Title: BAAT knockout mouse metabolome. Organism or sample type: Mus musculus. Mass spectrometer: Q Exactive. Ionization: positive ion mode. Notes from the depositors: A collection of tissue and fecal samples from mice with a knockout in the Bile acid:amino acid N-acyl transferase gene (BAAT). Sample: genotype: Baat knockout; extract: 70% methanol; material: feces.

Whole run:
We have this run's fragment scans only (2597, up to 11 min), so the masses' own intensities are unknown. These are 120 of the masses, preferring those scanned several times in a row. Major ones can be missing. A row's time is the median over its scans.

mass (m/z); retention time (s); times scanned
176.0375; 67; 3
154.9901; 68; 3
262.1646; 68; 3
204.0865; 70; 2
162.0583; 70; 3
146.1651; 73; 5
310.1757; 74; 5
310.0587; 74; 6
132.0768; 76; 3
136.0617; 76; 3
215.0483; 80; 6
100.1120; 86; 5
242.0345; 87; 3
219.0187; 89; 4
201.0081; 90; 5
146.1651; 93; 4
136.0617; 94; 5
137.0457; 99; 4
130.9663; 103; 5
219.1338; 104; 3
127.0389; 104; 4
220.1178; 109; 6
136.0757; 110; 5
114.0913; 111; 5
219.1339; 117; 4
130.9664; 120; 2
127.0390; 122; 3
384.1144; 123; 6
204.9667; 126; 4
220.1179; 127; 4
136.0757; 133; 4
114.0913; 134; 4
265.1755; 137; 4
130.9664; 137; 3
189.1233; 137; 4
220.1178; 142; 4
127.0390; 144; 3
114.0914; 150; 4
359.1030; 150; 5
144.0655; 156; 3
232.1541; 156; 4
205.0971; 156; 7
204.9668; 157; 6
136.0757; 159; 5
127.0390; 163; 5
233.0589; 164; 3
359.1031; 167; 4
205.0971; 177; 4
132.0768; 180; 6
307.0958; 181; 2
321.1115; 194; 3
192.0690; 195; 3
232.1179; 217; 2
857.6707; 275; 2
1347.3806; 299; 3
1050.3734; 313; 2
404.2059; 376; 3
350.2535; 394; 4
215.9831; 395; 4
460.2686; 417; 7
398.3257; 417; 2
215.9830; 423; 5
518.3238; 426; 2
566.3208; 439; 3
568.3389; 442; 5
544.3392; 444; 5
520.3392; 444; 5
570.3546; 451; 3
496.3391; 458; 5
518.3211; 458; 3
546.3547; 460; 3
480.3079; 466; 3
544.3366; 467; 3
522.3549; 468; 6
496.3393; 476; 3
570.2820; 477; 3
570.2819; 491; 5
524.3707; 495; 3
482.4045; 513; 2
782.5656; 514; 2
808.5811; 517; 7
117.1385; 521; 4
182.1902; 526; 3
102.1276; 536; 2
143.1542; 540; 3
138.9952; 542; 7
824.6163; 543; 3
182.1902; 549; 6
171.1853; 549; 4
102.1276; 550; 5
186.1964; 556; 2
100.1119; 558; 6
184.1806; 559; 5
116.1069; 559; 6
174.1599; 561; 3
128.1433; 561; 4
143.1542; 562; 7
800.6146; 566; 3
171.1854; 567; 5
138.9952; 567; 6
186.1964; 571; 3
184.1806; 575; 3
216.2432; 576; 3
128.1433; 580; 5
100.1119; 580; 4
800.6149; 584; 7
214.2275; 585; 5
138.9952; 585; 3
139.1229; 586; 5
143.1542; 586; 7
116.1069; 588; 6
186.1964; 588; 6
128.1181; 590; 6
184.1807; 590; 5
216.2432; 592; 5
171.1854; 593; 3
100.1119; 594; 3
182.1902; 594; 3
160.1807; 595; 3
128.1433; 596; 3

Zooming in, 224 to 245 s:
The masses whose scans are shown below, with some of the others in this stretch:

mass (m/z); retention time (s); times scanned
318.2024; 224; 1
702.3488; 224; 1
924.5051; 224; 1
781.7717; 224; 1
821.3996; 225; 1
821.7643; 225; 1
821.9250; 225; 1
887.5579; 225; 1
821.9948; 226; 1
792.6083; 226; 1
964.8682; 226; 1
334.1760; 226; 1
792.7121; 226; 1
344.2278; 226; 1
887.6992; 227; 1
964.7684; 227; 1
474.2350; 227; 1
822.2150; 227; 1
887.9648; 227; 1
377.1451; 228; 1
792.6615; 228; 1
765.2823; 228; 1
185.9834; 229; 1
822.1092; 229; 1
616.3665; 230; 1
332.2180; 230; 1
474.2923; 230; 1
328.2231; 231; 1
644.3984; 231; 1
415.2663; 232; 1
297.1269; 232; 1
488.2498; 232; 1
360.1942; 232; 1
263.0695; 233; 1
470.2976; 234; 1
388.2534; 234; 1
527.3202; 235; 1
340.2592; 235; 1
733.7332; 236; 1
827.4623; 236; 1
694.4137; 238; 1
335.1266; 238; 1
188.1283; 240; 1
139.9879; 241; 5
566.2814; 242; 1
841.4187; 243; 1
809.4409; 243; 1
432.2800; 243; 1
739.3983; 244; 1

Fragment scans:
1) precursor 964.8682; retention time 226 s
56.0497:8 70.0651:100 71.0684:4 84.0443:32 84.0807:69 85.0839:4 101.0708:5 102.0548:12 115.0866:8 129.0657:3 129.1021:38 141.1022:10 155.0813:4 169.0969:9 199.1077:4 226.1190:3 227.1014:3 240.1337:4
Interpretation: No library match. No formula scored well. Low-mass fragments fit 169.0969 C8H13N2O2+, 141.1022 C7H13N2O+, 129.1021 C6H13N2O+, 115.0866 C5H11N2O+, 102.0548 C4H8NO2+, 101.0708 C4H9N2O+, 84.0807 C5H10N+, 84.0443 C4H6NO+, 70.0651 C4H8N+, 56.0497 C3H6N+. Often a marker: 84.0807 (lysine or pipecolate immonium), 84.0443 (glutamate or glutamine fragment), 70.0651 (proline immonium); isomers are possible.

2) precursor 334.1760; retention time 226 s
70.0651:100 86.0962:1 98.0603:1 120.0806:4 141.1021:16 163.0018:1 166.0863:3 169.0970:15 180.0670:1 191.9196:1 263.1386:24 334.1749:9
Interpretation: [M+H]+ of C17H23N3O4; probably Ala-Pro-Phe, CC(N)C(=O)N1CCCC1C(=O)NC(Cc1ccccc1)C(=O)O or a near isomer. Estimated probability 0.75. Likely class: Polypeptides.
Peak assignments: 334.1749 = C17H24N3O4+ (precursor); 263.1386 = C14H19N2O3+ loss of C3H5NO; 169.0970 = C8H13N2O2+; 141.1021 = C7H13N2O+; 70.0651 = C4H8N+

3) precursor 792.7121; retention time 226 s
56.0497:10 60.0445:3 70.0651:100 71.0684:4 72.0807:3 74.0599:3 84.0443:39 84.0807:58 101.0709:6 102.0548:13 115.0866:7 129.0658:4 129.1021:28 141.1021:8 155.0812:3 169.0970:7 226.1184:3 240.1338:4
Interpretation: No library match. No formula scored well. Low-mass fragments fit 169.0970 C8H13N2O2+, 141.1021 C7H13N2O+, 129.1021 C6H13N2O+, 115.0866 C5H11N2O+, 102.0548 C4H8NO2+, 101.0709 C4H9N2O+, 84.0807 C5H10N+, 84.0443 C4H6NO+, 70.0651 C4H8N+, 56.0497 C3H6N+. Often a marker: 84.0807 (lysine or pipecolate immonium), 84.0443 (glutamate or glutamine fragment), 70.0651 (proline immonium); isomers are possible.

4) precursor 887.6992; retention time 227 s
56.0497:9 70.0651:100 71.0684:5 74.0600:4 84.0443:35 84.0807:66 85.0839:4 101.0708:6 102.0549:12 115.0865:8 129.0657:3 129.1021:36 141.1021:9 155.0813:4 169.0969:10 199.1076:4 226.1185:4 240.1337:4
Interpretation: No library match. No formula scored well. Low-mass fragments fit 169.0969 C8H13N2O2+, 141.1021 C7H13N2O+, 129.1021 C6H13N2O+, 115.0865 C5H11N2O+, 102.0549 C4H8NO2+, 101.0708 C4H9N2O+, 84.0807 C5H10N+, 84.0443 C4H6NO+, 70.0651 C4H8N+, 56.0497 C3H6N+. Often a marker: 84.0807 (lysine or pipecolate immonium), 84.0443 (glutamate or glutamine fragment), 70.0651 (proline immonium); isomers are possible.

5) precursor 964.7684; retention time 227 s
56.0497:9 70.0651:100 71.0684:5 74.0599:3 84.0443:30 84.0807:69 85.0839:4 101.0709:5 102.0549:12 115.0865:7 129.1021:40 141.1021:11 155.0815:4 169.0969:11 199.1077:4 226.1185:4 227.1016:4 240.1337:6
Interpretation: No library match. No formula scored well. Low-mass fragments fit 169.0969 C8H13N2O2+, 141.1021 C7H13N2O+, 129.1021 C6H13N2O+, 115.0865 C5H11N2O+, 102.0549 C4H8NO2+, 101.0709 C4H9N2O+, 84.0807 C5H10N+, 84.0443 C4H6NO+, 70.0651 C4H8N+, 56.0497 C3H6N+. Often a marker: 84.0807 (lysine or pipecolate immonium), 84.0443 (glutamate or glutamine fragment), 70.0651 (proline immonium); isomers are possible.

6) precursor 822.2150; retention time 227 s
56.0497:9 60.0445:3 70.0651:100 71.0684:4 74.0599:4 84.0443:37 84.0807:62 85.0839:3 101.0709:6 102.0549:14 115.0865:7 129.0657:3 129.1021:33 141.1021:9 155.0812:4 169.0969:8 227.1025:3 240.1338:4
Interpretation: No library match. No formula scored well. Low-mass fragments fit 169.0969 C8H13N2O2+, 141.1021 C7H13N2O+, 129.1021 C6H13N2O+, 115.0865 C5H11N2O+, 102.0549 C4H8NO2+, 101.0709 C4H9N2O+, 84.0807 C5H10N+, 84.0443 C4H6NO+, 70.0651 C4H8N+, 56.0497 C3H6N+. Often a marker: 84.0807 (lysine or pipecolate immonium), 84.0443 (glutamate or glutamine fragment), 70.0651 (proline immonium); isomers are possible.

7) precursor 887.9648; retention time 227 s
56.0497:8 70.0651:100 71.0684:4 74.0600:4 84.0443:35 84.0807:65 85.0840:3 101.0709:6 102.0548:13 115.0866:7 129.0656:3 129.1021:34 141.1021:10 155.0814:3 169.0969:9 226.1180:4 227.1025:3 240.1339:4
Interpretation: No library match. No formula scored well. Low-mass fragments fit 169.0969 C8H13N2O2+, 141.1021 C7H13N2O+, 129.1021 C6H13N2O+, 115.0866 C5H11N2O+, 102.0548 C4H8NO2+, 101.0709 C4H9N2O+, 84.0807 C5H10N+, 84.0443 C4H6NO+, 70.0651 C4H8N+, 56.0497 C3H6N+. Often a marker: 84.0807 (lysine or pipecolate immonium), 84.0443 (glutamate or glutamine fragment), 70.0651 (proline immonium); isomers are possible.

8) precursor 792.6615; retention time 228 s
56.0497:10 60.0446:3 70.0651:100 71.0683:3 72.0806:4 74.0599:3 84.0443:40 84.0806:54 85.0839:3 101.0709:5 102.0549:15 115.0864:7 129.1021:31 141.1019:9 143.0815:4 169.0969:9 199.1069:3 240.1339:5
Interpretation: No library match. No formula scored well. Low-mass fragments fit 169.0969 C8H13N2O2+, 141.1019 C7H13N2O+, 129.1021 C6H13N2O+, 115.0864 C5H11N2O+, 102.0549 C4H8NO2+, 84.0806 C5H10N+, 84.0443 C4H6NO+, 70.0651 C4H8N+, 56.0497 C3H6N+. Often a marker: 84.0806 (lysine or pipecolate immonium), 84.0443 (glutamate or glutamine fragment), 70.0651 (proline immonium); isomers are possible.

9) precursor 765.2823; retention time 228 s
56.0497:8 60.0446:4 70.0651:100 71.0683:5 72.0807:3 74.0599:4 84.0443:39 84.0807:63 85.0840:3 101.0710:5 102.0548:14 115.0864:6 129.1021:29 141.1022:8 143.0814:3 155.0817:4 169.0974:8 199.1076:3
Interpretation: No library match. No formula scored well. Low-mass fragments fit 169.0974 C8H13N2O2+, 141.1022 C7H13N2O+, 129.1021 C6H13N2O+, 115.0864 C5H11N2O+, 102.0548 C4H8NO2+, 101.0710 C4H9N2O+, 84.0807 C5H10N+, 84.0443 C4H6NO+, 70.0651 C4H8N+, 56.0497 C3H6N+. Often a marker: 84.0807 (lysine or pipecolate immonium), 84.0443 (glutamate or glutamine fragment), 70.0651 (proline immonium); isomers are possible.

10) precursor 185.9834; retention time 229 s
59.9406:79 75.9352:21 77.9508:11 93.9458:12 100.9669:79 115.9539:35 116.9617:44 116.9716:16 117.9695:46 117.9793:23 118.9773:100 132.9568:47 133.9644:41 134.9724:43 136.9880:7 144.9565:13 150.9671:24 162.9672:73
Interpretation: Reads as inorganic or metal-containing ion. Estimated probability 0.80.

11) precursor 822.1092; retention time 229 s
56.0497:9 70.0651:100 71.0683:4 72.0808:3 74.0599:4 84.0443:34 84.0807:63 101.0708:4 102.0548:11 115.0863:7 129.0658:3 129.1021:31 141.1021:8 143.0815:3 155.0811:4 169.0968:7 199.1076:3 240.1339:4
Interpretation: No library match. No formula scored well. Low-mass fragments fit 169.0968 C8H13N2O2+, 141.1021 C7H13N2O+, 129.1021 C6H13N2O+, 115.0863 C5H11N2O+, 102.0548 C4H8NO2+, 84.0807 C5H10N+, 84.0443 C4H6NO+, 70.0651 C4H8N+, 56.0497 C3H6N+. Often a marker: 84.0807 (lysine or pipecolate immonium), 84.0443 (glutamate or glutamine fragment), 70.0651 (proline immonium); isomers are possible.

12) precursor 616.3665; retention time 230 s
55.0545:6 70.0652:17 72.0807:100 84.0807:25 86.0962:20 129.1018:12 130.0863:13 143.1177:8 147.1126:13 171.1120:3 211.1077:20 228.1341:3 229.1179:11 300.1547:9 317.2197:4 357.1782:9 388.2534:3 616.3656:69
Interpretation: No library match. Tentative formulas, best first: C30H51N5NaO7+, score 0.09. Low-mass fragments fit 147.1126 C6H15N2O2+, 143.1177 C7H15N2O+, 130.0863 C6H12NO2+, 129.1018 C6H13N2O+, 86.0962 C5H12N+, 84.0807 C5H10N+, 72.0807 C4H10N+, 70.0652 C4H8N+, 55.0545 C4H7+. Often a marker: 86.0962 (leucine or isoleucine immonium), 84.0807 (lysine or pipecolate immonium), 70.0652 (proline immonium); isomers are possible.

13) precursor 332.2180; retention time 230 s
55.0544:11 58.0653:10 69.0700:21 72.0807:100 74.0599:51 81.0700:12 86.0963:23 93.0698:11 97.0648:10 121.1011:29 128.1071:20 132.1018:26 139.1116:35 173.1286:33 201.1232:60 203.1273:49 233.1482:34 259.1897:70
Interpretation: C15H30N3O5+; most likely C15H29N3O5 as [M+H]+. No structure assigned. This scan alone may not settle the call. Estimated probability 0.79.
Peak assignments: 259.1897 = C14H27O4+ loss of CH3N3O; 203.1273 = C10H19O4+; 201.1232 = C9H17N2O3+; 173.1286 = C8H17N2O2+; 139.1116 = C9H15O+; 132.1018 = C6H14NO2+; 128.1071 = C7H14NO+; 121.1011 = C9H13+; 97.0648 = C6H9O+; 93.0698 = C7H9+; 86.0963 = C5H12N+; 81.0700 = C6H9+; 74.0599 = C3H8NO+; 72.0807 = C4H10N+; 69.0700 = C5H9+; 58.0653 = C3H8N+; 55.0544 = C4H7+
Structure candidates for C15H29N3O5 [M+H]+, most likely first: Leu-Thr-Val, CC(C)CC(N)C(=O)NC(C(=O)NC(C(=O)O)C(C)C)C(C)O 0.05; Val-Thr-Leu, CC(C)CC(NC(=O)C(NC(=O)C(N)C(C)C)C(C)O)C(=O)O 0.05; something else 0.90

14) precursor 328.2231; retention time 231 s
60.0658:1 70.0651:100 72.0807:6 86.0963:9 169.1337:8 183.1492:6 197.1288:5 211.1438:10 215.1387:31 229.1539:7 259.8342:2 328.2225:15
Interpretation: C16H30N3O4+; most likely C16H29N3O4 as [M+H]+. No structure assigned. Estimated probability 0.99.
Peak assignments: 328.2225 = C16H30N3O4+ (precursor); 229.1539 = C11H21N2O3+ loss of C5H9NO; 215.1387 = C10H19N2O3+; 211.1438 = C11H19N2O2+; 197.1288 = C10H17N2O2+; 183.1492 = C10H19N2O+; 169.1337 = C9H17N2O+; 86.0963 = C5H12N+; 72.0807 = C4H10N+; 70.0651 = C4H8N+
Structure candidates for C16H29N3O4 [M+H]+, most likely first: Ile-Pro-Val, CCC(C)C(N)C(=O)N1CCCC1C(=O)NC(C(=O)O)C(C)C 0.28; Leu-Pro-Val, CC(C)CC(N)C(=O)N1CCCC1C(=O)NC(C(=O)O)C(C)C 0.10; CCC(C)C(NC(=O)C1CCCN1C(=O)C(N)C(C)C)C(=O)O 0.03; something else 0.59

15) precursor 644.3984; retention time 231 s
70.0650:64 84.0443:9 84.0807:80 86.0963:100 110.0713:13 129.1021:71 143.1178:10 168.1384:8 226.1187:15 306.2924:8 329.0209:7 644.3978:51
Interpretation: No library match. Tentative formulas, best first: C32H55N5NaO7+, score 0.44. Low-mass fragments fit 168.1384 C10H18NO+, 143.1178 C7H15N2O+, 129.1021 C6H13N2O+, 110.0713 C5H8N3+, 86.0963 C5H12N+, 84.0807 C5H10N+, 84.0443 C4H6NO+, 70.0650 C4H8N+. Often a marker: 86.0963 (leucine or isoleucine immonium), 84.0807 (lysine or pipecolate immonium), 70.0650 (proline immonium); isomers are possible.

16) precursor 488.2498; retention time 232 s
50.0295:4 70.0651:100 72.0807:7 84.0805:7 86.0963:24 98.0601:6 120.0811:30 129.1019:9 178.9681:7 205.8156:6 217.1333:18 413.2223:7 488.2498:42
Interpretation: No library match. Tentative formulas, best first: C24H34N5O6+, score 0.13. Low-mass fragments fit 129.1019 C6H13N2O+, 120.0811 C8H10N+, 98.0601 C5H8NO+, 86.0963 C5H12N+, 84.0805 C5H10N+, 72.0807 C4H10N+, 70.0651 C4H8N+. Often a marker: 120.0811 (phenylalanine immonium), 86.0963 (leucine or isoleucine immonium), 70.0651 (proline immonium); isomers are possible.

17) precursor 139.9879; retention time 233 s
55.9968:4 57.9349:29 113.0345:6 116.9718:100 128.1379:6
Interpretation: Reads as inorganic or metal-containing ion. Estimated probability 0.65.

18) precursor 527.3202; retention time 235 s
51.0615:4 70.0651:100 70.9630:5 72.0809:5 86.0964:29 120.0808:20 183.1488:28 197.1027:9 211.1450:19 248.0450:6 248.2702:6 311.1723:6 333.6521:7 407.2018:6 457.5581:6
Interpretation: Tentatively CC(C)CC(NC(=O)CNC(=O)C(CC(C)C)NC(=O)C1CCCN1)C(=O)NCC(=O)NC(C)C(=O)O or a related isomer (C24H42N6O7, [M+H]+). Estimated probability 0.51.
Peak assignments: 183.1488 = C10H19N2O+; 120.0808 = C8H10N+; 86.0964 = C5H12N+; 72.0809 = C4H10N+; 70.0651 = C4H8N+

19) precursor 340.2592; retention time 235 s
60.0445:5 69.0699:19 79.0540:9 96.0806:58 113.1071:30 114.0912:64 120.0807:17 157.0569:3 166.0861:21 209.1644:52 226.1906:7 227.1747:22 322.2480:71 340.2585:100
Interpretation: [M+H]+ of C18H33N3O3, probably O=C1CCCCCNC(=O)CCCCCNC(=O)CCCCCN1. Estimated probability 0.75. Likely class: Lactams.
Peak assignments: 340.2585 = C18H34N3O3+ (precursor); 322.2480 = C18H32N3O2+ loss of H2O; 227.1747 = C12H23N2O2+; 226.1906 = C12H24N3O+; 209.1644 = C12H21N2O+; 166.0861 = C9H12NO2+; 120.0807 = C8H10N+; 114.0912 = C6H12NO+; 113.1071 = C6H13N2+; 96.0806 = C6H10N+; 79.0540 = C6H7+; 69.0699 = C5H9+; 60.0445 = C2H6NO+
Structure candidates for C18H33N3O3 [M+H]+, most likely first: O=C1CCCCCNC(=O)CCCCCNC(=O)CCCCCN1 0.75; something else 0.25

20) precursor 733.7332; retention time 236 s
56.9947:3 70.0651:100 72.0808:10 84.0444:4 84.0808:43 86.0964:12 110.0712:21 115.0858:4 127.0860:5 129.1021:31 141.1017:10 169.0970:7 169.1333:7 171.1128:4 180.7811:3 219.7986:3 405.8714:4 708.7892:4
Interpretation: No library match. No formula scored well. Low-mass fragments fit 169.1333 C9H17N2O+, 169.0970 C8H13N2O2+, 141.1017 C7H13N2O+, 129.1021 C6H13N2O+, 110.0712 C5H8N3+, 86.0964 C5H12N+, 84.0808 C5H10N+, 72.0808 C4H10N+, 70.0651 C4H8N+. Often a marker: 110.0712 (histidine immonium), 84.0808 (lysine or pipecolate immonium), 70.0651 (proline immonium); isomers are possible.

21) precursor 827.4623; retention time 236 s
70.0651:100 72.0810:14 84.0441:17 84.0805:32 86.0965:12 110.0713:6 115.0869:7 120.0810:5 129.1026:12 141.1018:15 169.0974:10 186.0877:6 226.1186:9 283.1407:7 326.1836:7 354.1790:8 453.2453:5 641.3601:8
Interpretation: Ion formula probably C36H63N10O12+. Estimated probability 0.59.
Peak assignments: 641.3601 = C28H49N8O9+; 354.1790 = C16H20N9O+; 326.1836 = C15H20N9+; 226.1186 = C10H16N3O3+; 186.0877 = C7H12N3O3+; 169.0974 = C8H13N2O2+; 141.1018 = C7H13N2O+; 129.1026 = C6H13N2O+; 120.0810 = C8H10N+; 115.0869 = C5H11N2O+; 110.0713 = C5H8N3+; 86.0965 = C5H12N+; 84.0805 = C5H10N+; 84.0441 = C4H6NO+; 72.0810 = C4H10N+; 70.0651 = C4H8N+

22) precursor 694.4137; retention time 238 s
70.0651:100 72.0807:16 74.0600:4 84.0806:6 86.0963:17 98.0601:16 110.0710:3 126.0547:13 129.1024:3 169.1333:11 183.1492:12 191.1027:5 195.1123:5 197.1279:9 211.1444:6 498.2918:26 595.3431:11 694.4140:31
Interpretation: Ion formula probably C33H56N7O9+. Estimated probability 0.54.
Peak assignments: 694.4140 = C33H56N7O9+ (precursor); 595.3431 = C28H47N6O8+ loss of C5H9NO; 498.2918 = C23H40N5O7+; 211.1444 = C11H19N2O2+; 197.1279 = C10H17N2O2+; 195.1123 = C10H15N2O2+; 191.1027 = C7H15N2O4+; 183.1492 = C10H19N2O+; 169.1333 = C9H17N2O+; 126.0547 = C6H8NO2+; 98.0601 = C5H8NO+; 86.0963 = C5H12N+; 84.0806 = C5H10N+; 72.0807 = C4H10N+; 70.0651 = C4H8N+

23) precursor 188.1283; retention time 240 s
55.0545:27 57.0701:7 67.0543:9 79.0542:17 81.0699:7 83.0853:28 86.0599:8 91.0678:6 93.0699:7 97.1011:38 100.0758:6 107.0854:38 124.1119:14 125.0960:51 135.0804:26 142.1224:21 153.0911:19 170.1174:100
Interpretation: [M+H]+ of C9H17NO3; best candidate, uncertain: 9-amino-9-oxononanoic acid, NC(=O)CCCCCCCC(=O)O. Estimated probability 0.51. Likely class: Fatty Acyls.
Peak assignments: 170.1174 = C9H16NO2+ loss of H2O; 153.0911 = C9H13O2+ loss of H2O + NH3; 142.1224 = C8H16NO+ loss of CH2O2; 135.0804 = C9H11O+ loss of 2 H2O + NH3; 125.0960 = C8H13O+ loss of CH5NO2; 124.1119 = C8H14N+ loss of CH2O2 + H2O; 107.0854 = C8H11+; 100.0758 = C5H10NO+ loss of C4H8O2; 97.1011 = C7H13+ loss of C2H5NO3; 93.0699 = C7H9+; 86.0599 = C4H8NO+; 83.0853 = C6H11+; 81.0699 = C6H9+; 79.0542 = C6H7+; 67.0543 = C5H7+; 57.0701 = C4H9+; 55.0545 = C4H7+
Structure candidates for C9H17NO3 [M+H]+, most likely first: 9-amino-9-oxononanoic acid, NC(=O)CCCCCCCC(=O)O 0.51; 8-amino-7-oxononanoic acid, CC(N)C(=O)CCCCCC(=O)O 0.07; 8-amino-2-methyl-8-oxooctanoic acid, CC(CCCCCC(N)=O)C(=O)O 0.05; something else 0.37

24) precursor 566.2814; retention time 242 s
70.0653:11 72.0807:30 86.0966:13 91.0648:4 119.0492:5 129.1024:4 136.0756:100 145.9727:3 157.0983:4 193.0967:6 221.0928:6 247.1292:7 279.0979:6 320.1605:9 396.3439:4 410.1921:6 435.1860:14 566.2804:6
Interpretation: Tentatively CC(C)CC(NC(=O)CNC(=O)C(N)Cc1ccc(O)cc1)C(=O)NC(CC(=O)O)C(=O)NC(C(=O)O)C(C)C or a related isomer (C26H39N5O9, [M+H]+). Estimated probability 0.52. Likely class: Polypeptides.
Peak assignments: 566.2804 = C26H40N5O9+ (precursor); 435.1860 = C20H27N4O7+; 410.1921 = C19H28N3O7+; 320.1605 = C16H22N3O4+; 279.0979 = C13H15N2O5+; 247.1292 = C10H19N2O5+; 193.0967 = C10H13N2O2+; 136.0756 = C8H10NO+; 119.0492 = C8H7O+; 86.0966 = C5H12N+; 72.0807 = C4H10N+; 70.0653 = C4H8N+

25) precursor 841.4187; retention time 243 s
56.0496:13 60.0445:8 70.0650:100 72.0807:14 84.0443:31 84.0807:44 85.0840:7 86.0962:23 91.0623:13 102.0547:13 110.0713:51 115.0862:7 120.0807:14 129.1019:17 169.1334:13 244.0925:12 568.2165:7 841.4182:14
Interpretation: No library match. No formula scored well. Low-mass fragments fit 169.1334 C9H17N2O+, 129.1019 C6H13N2O+, 120.0807 C8H10N+, 115.0862 C5H11N2O+, 110.0713 C5H8N3+, 102.0547 C4H8NO2+, 86.0962 C5H12N+, 84.0807 C5H10N+, 84.0443 C4H6NO+, 72.0807 C4H10N+, 70.0650 C4H8N+, 60.0445 C2H6NO+, 56.0496 C3H6N+. Often a marker: 110.0713 (histidine immonium), 86.0962 (leucine or isoleucine immonium), 84.0807 (lysine or pipecolate immonium); isomers are possible.

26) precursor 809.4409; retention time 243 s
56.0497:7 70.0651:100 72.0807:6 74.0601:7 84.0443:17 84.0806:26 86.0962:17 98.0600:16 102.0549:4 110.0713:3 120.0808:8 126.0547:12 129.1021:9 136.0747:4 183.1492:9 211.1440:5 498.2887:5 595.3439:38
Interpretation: Ion formula probably C40H62N6NaO10+. Another ion of the same compound would help confirm this. Estimated probability 0.71.
Peak assignments: 498.2887 = C21H41N5NaO7+; 211.1440 = C11H19N2O2+; 183.1492 = C10H19N2O+; 129.1021 = C6H13N2O+; 126.0547 = C6H8NO2+; 120.0808 = C8H10N+; 102.0549 = C4H8NO2+; 98.0600 = C5H8NO+; 86.0962 = C5H12N+; 84.0806 = C5H10N+; 84.0443 = C4H6NO+; 74.0601 = C3H8NO+; 72.0807 = C4H10N+; 70.0651 = C4H8N+; 56.0497 = C3H6N+

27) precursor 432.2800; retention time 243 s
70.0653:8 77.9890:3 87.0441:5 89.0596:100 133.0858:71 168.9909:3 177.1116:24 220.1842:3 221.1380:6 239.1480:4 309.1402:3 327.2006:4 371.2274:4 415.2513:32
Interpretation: [M+NH4]+ of C18H38O10, probably Nonaethylene glycol, OCCOCCOCCOCCOCCOCCOCCOCCOCCO. Estimated probability 0.88. Likely class: Organooxygen compounds.
Peak assignments: 327.2006 = C14H31O8+; 221.1380 = C10H21O5+; 177.1116 = C8H17O4+; 133.0858 = C6H13O3+; 89.0596 = C4H9O2+; 87.0441 = C4H7O2+
Structure candidates for C18H38O10 [M+NH4]+, most likely first: Nonaethylene glycol, OCCOCCOCCOCCOCCOCCOCCOCCOCCO 0.88; something else 0.12

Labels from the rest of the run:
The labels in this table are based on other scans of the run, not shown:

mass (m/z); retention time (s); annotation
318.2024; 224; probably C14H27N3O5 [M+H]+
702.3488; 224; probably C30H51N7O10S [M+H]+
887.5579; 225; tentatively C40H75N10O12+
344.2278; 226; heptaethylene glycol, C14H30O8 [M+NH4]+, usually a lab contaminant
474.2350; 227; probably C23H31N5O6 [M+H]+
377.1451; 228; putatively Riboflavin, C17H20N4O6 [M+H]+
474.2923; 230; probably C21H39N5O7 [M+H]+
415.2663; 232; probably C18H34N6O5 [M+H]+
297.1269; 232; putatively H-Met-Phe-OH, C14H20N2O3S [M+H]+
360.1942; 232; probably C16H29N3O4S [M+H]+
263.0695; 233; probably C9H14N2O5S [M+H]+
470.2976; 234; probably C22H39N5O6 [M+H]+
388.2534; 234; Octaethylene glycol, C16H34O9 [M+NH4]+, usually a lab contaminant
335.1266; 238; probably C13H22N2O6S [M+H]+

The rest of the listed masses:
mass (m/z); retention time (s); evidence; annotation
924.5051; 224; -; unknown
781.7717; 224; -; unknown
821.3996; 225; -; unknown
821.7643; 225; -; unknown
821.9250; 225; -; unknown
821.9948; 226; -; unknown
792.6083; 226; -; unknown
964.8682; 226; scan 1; unknown
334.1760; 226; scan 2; likely Ala-Pro-Phe or an isomer, C17H23N3O4 [M+H]+
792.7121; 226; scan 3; unknown
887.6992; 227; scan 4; unknown
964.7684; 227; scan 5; unknown
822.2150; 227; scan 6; unknown
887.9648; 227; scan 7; unknown
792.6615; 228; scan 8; unknown
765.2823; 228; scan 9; unknown
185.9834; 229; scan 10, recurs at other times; probably an inorganic or metal-containing ion (perhaps background, or a peak's tail)
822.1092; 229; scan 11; unknown
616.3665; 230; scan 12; unknown
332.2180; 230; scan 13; probably C15H29N3O5 [M+H]+
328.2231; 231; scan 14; probably C16H29N3O4 [M+H]+
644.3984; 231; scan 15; unknown
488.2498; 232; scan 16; unknown
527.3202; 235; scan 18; tentatively CC(C)CC(NC(=O)CNC(=O)C(CC(C)C)NC(=O)C1CCCN1)C(=O)NCC(=O)NC(C)C(=O)O or an isomer, C24H42N6O7 [M+H]+
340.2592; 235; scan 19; likely O=C1CCCCCNC(=O)CCCCCNC(=O)CCCCCN1, C18H33N3O3 [M+H]+, usually a lab contaminant
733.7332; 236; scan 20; unknown
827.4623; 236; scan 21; tentatively C36H63N10O12+
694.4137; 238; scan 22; tentatively C33H56N7O9+
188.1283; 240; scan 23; tentatively 9-amino-9-oxononanoic acid, C9H17NO3 [M+H]+
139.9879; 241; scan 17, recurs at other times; probably an inorganic or metal-containing ion (perhaps background, or a peak's tail)
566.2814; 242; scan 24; tentatively CC(C)CC(NC(=O)CNC(=O)C(N)Cc1ccc(O)cc1)C(=O)NC(CC(=O)O)C(=O)NC(C(=O)O)C(C)C or an isomer, C26H39N5O9 [M+H]+
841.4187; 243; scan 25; unknown
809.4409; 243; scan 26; tentatively C40H62N6NaO10+
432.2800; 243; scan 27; likely Nonaethylene glycol, C18H38O10 [M+NH4]+, usually a lab contaminant
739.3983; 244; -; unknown